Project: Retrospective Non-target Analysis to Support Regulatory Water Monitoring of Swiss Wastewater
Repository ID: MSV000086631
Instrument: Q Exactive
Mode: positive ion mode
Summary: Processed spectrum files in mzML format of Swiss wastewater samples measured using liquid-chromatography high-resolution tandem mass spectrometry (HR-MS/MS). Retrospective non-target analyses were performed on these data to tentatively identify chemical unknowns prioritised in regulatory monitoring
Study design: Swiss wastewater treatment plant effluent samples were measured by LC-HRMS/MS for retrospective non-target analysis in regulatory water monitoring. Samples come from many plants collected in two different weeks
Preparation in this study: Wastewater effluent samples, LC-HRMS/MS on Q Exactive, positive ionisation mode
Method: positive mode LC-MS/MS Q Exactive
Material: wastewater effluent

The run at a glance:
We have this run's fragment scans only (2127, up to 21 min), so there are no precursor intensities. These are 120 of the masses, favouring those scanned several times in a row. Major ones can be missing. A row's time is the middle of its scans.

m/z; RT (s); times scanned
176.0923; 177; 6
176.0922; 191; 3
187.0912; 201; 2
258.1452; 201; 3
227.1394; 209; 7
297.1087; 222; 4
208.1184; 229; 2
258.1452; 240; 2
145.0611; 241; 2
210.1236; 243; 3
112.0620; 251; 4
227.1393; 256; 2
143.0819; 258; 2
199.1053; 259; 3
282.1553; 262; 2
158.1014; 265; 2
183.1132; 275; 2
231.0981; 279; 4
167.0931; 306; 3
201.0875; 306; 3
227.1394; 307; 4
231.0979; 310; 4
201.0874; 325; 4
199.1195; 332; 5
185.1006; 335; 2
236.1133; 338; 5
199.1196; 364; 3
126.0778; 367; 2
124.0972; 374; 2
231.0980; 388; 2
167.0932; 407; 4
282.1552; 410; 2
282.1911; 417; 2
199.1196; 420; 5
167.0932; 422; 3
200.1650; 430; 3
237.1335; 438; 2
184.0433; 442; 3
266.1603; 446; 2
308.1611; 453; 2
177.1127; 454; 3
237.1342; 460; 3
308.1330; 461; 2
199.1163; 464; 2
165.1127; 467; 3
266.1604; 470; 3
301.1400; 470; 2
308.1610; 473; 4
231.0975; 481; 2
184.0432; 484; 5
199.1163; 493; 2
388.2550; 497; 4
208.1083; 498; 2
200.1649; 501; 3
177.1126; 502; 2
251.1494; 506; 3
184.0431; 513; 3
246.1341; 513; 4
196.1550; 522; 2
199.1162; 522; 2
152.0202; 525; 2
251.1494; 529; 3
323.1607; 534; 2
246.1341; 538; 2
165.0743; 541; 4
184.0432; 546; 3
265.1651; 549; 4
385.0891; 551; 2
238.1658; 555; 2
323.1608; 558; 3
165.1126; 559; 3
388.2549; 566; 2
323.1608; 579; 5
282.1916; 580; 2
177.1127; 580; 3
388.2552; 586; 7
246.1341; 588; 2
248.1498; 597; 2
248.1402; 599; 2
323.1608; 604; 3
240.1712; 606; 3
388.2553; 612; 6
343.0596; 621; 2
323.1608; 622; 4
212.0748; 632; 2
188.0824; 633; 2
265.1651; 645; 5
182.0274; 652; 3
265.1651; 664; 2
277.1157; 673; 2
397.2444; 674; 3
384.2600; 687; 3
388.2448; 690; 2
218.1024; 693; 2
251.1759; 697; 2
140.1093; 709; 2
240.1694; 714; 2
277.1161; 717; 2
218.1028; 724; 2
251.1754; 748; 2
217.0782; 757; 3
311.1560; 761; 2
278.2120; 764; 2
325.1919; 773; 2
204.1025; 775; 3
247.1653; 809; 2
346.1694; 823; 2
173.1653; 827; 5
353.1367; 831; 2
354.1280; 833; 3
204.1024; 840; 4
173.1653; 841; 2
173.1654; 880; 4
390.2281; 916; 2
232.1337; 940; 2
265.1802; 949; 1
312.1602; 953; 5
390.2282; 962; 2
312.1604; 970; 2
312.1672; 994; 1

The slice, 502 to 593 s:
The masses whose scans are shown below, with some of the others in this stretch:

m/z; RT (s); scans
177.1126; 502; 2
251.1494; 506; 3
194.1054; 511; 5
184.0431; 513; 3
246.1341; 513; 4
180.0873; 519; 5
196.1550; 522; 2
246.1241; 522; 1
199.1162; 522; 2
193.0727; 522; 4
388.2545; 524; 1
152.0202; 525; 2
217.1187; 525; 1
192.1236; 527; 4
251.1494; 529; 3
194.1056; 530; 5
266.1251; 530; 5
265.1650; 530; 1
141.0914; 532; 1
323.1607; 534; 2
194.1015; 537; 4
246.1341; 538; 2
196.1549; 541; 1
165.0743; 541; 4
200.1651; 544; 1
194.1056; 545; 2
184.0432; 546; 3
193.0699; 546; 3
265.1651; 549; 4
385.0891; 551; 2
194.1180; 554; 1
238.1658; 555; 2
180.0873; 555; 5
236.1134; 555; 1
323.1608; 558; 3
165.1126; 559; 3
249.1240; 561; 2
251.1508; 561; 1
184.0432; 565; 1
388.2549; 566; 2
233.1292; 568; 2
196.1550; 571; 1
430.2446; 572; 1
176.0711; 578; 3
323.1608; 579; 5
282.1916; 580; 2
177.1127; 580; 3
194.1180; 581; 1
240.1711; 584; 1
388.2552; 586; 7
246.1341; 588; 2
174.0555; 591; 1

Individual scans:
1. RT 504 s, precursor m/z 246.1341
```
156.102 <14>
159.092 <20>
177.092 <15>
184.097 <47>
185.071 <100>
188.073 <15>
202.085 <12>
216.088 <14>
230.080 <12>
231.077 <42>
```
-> By mass alone: 159.092 C10H11N2+, 156.102 C8H14NO2+. No confident formula. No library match.

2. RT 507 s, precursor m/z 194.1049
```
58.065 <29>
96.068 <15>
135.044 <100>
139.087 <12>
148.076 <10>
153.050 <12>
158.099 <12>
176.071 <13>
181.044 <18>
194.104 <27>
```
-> Best ion formula, uncertain: C8H12N5O+. This scan alone may not settle the call.

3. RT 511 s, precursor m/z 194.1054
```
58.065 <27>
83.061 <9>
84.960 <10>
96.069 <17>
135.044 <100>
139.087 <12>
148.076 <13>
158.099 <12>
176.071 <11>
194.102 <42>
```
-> By mass alone: 139.087 C7H11N2O+, 83.061 C4H7N2+, 58.065 C3H8N+. No confident formula. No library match.

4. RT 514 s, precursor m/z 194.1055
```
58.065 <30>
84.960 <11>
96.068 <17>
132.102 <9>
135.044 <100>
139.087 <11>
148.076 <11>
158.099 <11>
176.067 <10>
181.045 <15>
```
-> By mass alone: 148.076 C9H10NO+, 139.087 C7H11N2O+, 58.065 C3H8N+. No confident formula. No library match.

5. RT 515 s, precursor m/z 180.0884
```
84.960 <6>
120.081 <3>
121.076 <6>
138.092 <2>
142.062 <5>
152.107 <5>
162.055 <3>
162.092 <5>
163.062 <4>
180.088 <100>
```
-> Best ion formula, uncertain: C7H10N5O+.

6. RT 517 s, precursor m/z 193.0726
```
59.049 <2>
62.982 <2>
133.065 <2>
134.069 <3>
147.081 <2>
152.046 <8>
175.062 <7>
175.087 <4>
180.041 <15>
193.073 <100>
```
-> Best ion formula, uncertain: C8H9N4O2+.

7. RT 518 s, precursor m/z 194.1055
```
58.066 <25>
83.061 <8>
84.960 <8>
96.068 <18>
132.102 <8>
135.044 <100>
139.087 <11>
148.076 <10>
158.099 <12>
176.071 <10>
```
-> By mass alone: 139.087 C7H11N2O+, 83.061 C4H7N2+, 58.066 C3H8N+. No confident formula. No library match.

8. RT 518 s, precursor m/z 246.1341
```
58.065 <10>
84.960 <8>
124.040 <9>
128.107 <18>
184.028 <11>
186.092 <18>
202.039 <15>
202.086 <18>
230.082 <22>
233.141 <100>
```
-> By mass alone: 128.107 C7H14NO+, 58.065 C3H8N+. No confident formula. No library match.

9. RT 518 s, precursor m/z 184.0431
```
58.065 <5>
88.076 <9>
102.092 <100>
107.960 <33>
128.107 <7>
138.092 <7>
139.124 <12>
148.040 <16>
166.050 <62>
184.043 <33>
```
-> No confident formula. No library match.

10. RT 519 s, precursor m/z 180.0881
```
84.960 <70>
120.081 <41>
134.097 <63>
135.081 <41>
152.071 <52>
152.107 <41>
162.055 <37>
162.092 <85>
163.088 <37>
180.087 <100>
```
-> By mass alone: 152.071 C8H10NO2+, 134.097 C9H12N+, 120.081 C8H10N+. No confident formula. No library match.

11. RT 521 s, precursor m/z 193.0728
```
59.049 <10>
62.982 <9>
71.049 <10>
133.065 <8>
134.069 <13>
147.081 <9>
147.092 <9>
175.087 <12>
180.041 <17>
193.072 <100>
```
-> Best ion formula, uncertain: C8H9N4O2+. This scan alone may not settle the call.

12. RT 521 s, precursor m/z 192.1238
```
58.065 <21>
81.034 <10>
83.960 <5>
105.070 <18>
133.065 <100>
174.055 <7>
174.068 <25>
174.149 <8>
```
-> Best ion formula, uncertain: C8H18NO4+. The call may need more than this one scan.

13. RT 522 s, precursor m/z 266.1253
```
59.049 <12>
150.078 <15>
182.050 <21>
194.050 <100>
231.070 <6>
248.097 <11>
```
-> Ion formula C11H16N5O3+; adduct and structure open. This scan alone may not settle the call. Some main peaks are unassigned, so the spectrum may be mixed.

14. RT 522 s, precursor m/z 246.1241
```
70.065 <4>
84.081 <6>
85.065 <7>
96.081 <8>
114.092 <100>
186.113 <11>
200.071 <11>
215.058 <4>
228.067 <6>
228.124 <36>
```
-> By mass alone: 114.092 C6H12NO+, 96.081 C6H10N+, 85.065 C5H9O+, 84.081 C5H10N+. No confident formula. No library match.

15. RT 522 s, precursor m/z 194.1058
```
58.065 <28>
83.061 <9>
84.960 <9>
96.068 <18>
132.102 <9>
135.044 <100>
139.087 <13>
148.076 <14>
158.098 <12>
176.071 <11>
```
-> By mass alone: 148.076 C9H10NO+, 139.087 C7H11N2O+, 83.061 C4H7N2+, 58.065 C3H8N+. No confident formula. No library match.

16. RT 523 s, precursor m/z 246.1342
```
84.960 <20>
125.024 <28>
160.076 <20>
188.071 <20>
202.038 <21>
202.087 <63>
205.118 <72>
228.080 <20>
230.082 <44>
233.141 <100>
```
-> No confident formula. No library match.

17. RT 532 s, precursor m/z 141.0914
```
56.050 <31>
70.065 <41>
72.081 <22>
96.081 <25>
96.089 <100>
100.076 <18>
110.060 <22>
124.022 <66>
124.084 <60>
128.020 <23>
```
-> By mass alone: 110.060 C6H8NO+, 100.076 C5H10NO+, 96.081 C6H10N+, 72.081 C4H10N+, 70.065 C4H8N+. No confident formula. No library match.

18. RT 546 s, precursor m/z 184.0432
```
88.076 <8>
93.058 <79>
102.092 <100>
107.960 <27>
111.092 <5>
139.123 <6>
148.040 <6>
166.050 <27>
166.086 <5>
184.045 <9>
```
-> No confident formula. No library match.

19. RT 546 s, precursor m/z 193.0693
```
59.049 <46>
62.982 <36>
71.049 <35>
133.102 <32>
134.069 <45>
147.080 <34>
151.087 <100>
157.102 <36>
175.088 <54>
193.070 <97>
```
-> By mass alone: 133.102 C10H13+, 71.049 C4H7O+, 59.049 C3H7O+. No confident formula. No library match.

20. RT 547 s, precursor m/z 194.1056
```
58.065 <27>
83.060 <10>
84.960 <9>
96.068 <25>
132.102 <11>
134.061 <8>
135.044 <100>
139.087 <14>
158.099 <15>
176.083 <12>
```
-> By mass alone: 139.087 C7H11N2O+, 83.060 C4H7N2+, 58.065 C3H8N+. No confident formula. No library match.

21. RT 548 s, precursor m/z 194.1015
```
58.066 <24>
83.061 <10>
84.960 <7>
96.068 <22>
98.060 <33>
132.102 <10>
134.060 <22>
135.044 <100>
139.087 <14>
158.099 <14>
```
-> By mass alone: 132.102 C6H14NO2+, 83.061 C4H7N2+, 58.066 C3H8N+. No confident formula. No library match.

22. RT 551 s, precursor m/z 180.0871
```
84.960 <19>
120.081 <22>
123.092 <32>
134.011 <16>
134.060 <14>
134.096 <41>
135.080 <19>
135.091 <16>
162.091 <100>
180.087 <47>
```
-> No confident formula. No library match.

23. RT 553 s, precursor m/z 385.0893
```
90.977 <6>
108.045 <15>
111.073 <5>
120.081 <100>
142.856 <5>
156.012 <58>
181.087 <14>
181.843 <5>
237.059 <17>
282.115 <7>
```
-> Best ion formula, uncertain: C16H21N2O5S2+.
Structure candidates for C16H20N2O5S2 [M+H]+, most likely first: 4-[2-[2-(4-aminophenyl)sulfonylethoxy]ethylsulfonyl]aniline, Nc1ccc(S(=O)(=O)CCOCCS(=O)(=O)c2ccc(N)cc2)cc1 46% | something else 54%
Assigned peaks: 108.045 C6H6NO+ | 120.081 C8H10N+ | 156.012 C6H6NO2S+ | 181.087 C10H13O3+ | 237.059 C12H13O3S+ loss of C4H8N2O2S

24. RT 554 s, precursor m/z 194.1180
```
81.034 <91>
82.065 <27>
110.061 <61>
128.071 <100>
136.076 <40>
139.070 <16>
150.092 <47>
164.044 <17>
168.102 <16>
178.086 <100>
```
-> Ion formula C11H16NO2+; adduct and structure open.
Assigned peaks: 81.034 C5H5O+ loss of C6H11NO | 82.065 C5H8N+ loss of C6H8O2 | 110.061 C6H8NO+ loss of C5H8O | 128.071 C6H10NO2+ loss of C5H6 | 136.076 C8H10NO+ loss of C3H6O | 150.092 C9H12NO+ loss of C2H4O | 168.102 C9H14NO2+ loss of C2H2 | 178.086 C10H12NO2+ loss of CH4

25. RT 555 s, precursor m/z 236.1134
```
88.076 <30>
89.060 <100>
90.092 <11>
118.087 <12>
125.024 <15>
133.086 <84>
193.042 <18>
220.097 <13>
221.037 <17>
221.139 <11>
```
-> Best ion formula, uncertain: C9H18NO6+.
Assigned peaks: 88.076 C4H10NO+ loss of C5H8O5 | 89.060 C4H9O2+ loss of C5H9NO4 | 90.092 C4H12NO+ loss of C5H6O5 | 118.087 C5H12NO2+ loss of C4H6O4 | 125.024 C6H5O3+ | 133.086 C6H13O3+ loss of C3H5NO3

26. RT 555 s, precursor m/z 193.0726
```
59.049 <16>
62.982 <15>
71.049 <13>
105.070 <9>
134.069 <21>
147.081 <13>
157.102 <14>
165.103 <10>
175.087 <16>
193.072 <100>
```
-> By mass alone: 71.049 C4H7O+, 59.049 C3H7O+. No confident formula. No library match.

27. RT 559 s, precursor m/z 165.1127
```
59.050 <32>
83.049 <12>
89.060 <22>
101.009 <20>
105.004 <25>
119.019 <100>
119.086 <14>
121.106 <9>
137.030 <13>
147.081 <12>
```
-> C7H17O4+; most likely C7H16O4 as [M+H]+. No structure assigned.

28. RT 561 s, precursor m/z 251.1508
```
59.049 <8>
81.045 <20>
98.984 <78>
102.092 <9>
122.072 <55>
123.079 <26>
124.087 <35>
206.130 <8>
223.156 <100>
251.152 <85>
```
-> Neutral losses: CO to 223.156. By mass alone: 124.087 C6H10N3+, 122.072 C6H8N3+, 102.092 C5H12NO+, 81.045 C4H5N2+, 59.049 C3H7O+. No confident formula. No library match.

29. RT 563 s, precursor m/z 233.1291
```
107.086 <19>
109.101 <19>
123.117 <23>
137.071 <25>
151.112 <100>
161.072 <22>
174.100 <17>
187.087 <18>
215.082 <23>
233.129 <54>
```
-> Neutral losses: C2H6O to 187.087. Formula candidates: C13H17N2O2+, score 0.65. The first would be C13H16N2O2 as [M+H]+. If C13H17N2O2+: fragments: 187.087 C11H11N2O+, 161.072 C9H9N2O+, 151.112 C10H15O+, 137.071 C7H9N2O+, 123.117 C9H15+, 109.101 C8H13+, 107.086 C8H11+. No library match.

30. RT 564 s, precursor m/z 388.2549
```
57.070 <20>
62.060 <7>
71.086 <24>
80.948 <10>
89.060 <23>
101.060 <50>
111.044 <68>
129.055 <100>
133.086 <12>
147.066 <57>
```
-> Probably not a sample metabolite as such: magnesium adduct ion, MgC18H38NO6+.

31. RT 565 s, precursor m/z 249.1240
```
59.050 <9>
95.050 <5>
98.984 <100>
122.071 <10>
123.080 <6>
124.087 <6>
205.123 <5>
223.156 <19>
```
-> Best ion formula, uncertain: C13H17N2O3+. The call may need more than this one scan. Some main peaks are unassigned, so the spectrum may be mixed.

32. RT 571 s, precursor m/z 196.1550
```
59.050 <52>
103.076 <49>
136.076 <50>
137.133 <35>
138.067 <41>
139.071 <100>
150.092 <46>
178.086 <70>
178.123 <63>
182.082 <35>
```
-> Ion formula C8H22NO4+; adduct and structure open.

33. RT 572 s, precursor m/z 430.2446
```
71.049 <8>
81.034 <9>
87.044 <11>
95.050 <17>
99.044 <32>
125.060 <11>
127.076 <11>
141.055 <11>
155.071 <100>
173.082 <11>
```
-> Formula candidates: C21H36NO8+, score 0.80. If C21H36NO8+: fragments: 173.082 C8H13O4+, 155.071 C8H11O3+, 141.055 C7H9O3+, 127.076 C7H11O2+, 125.060 C7H9O2+, 99.044 C5H7O2+, 95.050 C6H7O+, 87.044 C4H7O2+, 81.034 C5H5O+, 71.049 C4H7O+. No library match.

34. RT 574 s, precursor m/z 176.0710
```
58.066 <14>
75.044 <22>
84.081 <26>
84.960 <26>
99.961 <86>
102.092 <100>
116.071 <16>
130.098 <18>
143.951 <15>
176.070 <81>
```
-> Best ion formula, uncertain: C10H10NO2+. The call may need more than this one scan.

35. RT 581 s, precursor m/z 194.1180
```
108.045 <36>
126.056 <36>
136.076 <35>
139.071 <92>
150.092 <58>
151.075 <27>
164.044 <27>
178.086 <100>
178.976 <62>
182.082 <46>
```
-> Ion formula C11H16NO2+; adduct and structure open.
Assigned peaks: 108.045 C6H6NO+ loss of C5H10O | 126.056 C6H8NO2+ loss of C5H8 | 136.076 C8H10NO+ loss of C3H6O | 150.092 C9H12NO+ loss of C2H4O | 151.075 C9H11O2+ loss of C2H5N | 178.086 C10H12NO2+ loss of CH4

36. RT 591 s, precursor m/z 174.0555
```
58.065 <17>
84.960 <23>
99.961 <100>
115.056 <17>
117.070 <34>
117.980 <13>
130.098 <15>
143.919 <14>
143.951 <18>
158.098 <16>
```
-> No confident formula. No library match.

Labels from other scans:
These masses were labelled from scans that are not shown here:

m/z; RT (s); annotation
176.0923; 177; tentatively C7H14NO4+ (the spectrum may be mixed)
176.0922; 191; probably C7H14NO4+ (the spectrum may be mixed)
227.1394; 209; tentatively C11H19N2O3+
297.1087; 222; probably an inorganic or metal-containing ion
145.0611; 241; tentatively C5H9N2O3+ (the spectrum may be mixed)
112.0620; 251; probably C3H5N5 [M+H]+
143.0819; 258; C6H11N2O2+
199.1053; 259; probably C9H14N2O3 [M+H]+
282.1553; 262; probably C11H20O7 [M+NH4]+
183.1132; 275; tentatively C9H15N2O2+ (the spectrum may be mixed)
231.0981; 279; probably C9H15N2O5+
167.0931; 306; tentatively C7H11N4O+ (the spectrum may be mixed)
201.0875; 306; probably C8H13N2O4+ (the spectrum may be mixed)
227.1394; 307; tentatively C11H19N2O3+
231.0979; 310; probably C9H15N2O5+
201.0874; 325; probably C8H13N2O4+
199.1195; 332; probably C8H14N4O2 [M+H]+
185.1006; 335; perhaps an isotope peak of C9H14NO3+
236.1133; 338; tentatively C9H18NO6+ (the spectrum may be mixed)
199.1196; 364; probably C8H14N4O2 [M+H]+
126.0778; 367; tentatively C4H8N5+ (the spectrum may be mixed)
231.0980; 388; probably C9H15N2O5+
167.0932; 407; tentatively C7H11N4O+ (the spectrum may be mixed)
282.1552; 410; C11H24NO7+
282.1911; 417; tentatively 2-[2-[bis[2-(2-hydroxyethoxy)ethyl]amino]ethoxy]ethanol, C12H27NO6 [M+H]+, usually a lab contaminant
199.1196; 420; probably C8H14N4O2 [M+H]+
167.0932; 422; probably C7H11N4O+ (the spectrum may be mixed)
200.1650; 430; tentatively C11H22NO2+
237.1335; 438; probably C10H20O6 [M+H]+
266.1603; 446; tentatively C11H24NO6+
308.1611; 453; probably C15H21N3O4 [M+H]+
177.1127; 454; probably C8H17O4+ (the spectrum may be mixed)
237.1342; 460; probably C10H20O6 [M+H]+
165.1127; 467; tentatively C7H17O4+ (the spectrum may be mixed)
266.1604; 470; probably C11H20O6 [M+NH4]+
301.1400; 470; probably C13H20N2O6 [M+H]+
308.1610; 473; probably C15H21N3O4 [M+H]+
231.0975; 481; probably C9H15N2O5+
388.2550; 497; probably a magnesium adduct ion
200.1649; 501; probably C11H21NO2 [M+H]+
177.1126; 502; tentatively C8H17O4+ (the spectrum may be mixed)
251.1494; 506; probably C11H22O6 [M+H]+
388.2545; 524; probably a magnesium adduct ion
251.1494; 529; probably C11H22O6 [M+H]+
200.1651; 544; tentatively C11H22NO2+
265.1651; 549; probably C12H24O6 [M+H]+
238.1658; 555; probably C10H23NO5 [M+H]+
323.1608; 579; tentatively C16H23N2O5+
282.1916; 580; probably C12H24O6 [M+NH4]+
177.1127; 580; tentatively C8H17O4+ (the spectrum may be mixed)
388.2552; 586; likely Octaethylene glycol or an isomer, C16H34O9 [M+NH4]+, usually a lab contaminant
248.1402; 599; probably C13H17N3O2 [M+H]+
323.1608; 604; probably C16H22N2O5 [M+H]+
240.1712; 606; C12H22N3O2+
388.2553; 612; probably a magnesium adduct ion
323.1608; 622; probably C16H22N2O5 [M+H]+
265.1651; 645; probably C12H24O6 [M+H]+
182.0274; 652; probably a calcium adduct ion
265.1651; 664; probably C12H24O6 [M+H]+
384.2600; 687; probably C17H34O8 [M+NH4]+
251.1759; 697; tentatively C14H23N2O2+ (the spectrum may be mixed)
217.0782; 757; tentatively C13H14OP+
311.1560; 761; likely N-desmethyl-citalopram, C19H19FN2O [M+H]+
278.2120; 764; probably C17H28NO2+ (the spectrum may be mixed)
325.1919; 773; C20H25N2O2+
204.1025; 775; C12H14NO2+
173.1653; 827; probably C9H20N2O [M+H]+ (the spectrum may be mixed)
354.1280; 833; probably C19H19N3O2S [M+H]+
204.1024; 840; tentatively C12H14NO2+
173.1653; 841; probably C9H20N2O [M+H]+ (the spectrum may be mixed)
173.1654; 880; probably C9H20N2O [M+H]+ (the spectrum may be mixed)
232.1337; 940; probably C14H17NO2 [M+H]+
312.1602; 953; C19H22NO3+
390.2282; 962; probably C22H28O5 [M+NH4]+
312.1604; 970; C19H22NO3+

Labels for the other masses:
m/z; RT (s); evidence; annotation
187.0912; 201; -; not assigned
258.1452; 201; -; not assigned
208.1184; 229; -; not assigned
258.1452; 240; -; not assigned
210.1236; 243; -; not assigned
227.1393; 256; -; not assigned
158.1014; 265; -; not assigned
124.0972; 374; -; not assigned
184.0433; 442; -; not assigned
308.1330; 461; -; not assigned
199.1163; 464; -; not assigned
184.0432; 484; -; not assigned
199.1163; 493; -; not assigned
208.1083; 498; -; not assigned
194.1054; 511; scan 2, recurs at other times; tentatively C8H12N5O+ (perhaps background, or a peak's tail)
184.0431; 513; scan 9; not assigned
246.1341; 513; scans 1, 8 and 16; not assigned
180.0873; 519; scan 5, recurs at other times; tentatively C7H10N5O+ (perhaps background, or a peak's tail)
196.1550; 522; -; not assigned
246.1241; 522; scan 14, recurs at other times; not assigned (perhaps background, or a peak's tail)
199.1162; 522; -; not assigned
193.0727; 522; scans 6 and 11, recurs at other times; tentatively C8H9N4O2+ (perhaps background, or a peak's tail)
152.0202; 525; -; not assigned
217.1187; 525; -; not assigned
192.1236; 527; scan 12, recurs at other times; tentatively C8H18NO4+ (perhaps background, or a peak's tail)
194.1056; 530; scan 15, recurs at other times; not assigned (perhaps background, or a peak's tail)
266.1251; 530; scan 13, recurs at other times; probably C11H16N5O3+ (the spectrum may be mixed) (perhaps background, or a peak's tail)
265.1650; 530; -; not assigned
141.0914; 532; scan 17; not assigned
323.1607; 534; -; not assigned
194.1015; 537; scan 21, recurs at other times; not assigned (perhaps background, or a peak's tail)
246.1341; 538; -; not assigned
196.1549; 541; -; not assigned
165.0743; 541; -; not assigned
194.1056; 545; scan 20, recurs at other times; not assigned (perhaps background, or a peak's tail)
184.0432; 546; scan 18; not assigned
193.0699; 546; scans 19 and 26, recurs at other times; not assigned (perhaps background, or a peak's tail)
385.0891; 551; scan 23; tentatively C16H21N2O5S2+
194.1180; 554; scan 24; C11H16NO2+
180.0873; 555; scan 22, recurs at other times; not assigned (perhaps background, or a peak's tail)
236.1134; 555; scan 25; tentatively C9H18NO6+
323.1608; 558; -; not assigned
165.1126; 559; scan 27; probably C7H16O4 [M+H]+
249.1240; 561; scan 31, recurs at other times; tentatively C13H17N2O3+ (the spectrum may be mixed) (perhaps background, or a peak's tail)
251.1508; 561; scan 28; not assigned
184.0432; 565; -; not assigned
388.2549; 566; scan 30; probably a magnesium adduct ion
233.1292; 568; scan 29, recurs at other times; not assigned (perhaps background, or a peak's tail)
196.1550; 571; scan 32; probably C8H22NO4+
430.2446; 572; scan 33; not assigned
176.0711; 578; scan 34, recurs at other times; tentatively C10H10NO2+ (perhaps background, or a peak's tail)
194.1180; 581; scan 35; C11H16NO2+
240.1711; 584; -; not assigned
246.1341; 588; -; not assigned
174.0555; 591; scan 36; not assigned
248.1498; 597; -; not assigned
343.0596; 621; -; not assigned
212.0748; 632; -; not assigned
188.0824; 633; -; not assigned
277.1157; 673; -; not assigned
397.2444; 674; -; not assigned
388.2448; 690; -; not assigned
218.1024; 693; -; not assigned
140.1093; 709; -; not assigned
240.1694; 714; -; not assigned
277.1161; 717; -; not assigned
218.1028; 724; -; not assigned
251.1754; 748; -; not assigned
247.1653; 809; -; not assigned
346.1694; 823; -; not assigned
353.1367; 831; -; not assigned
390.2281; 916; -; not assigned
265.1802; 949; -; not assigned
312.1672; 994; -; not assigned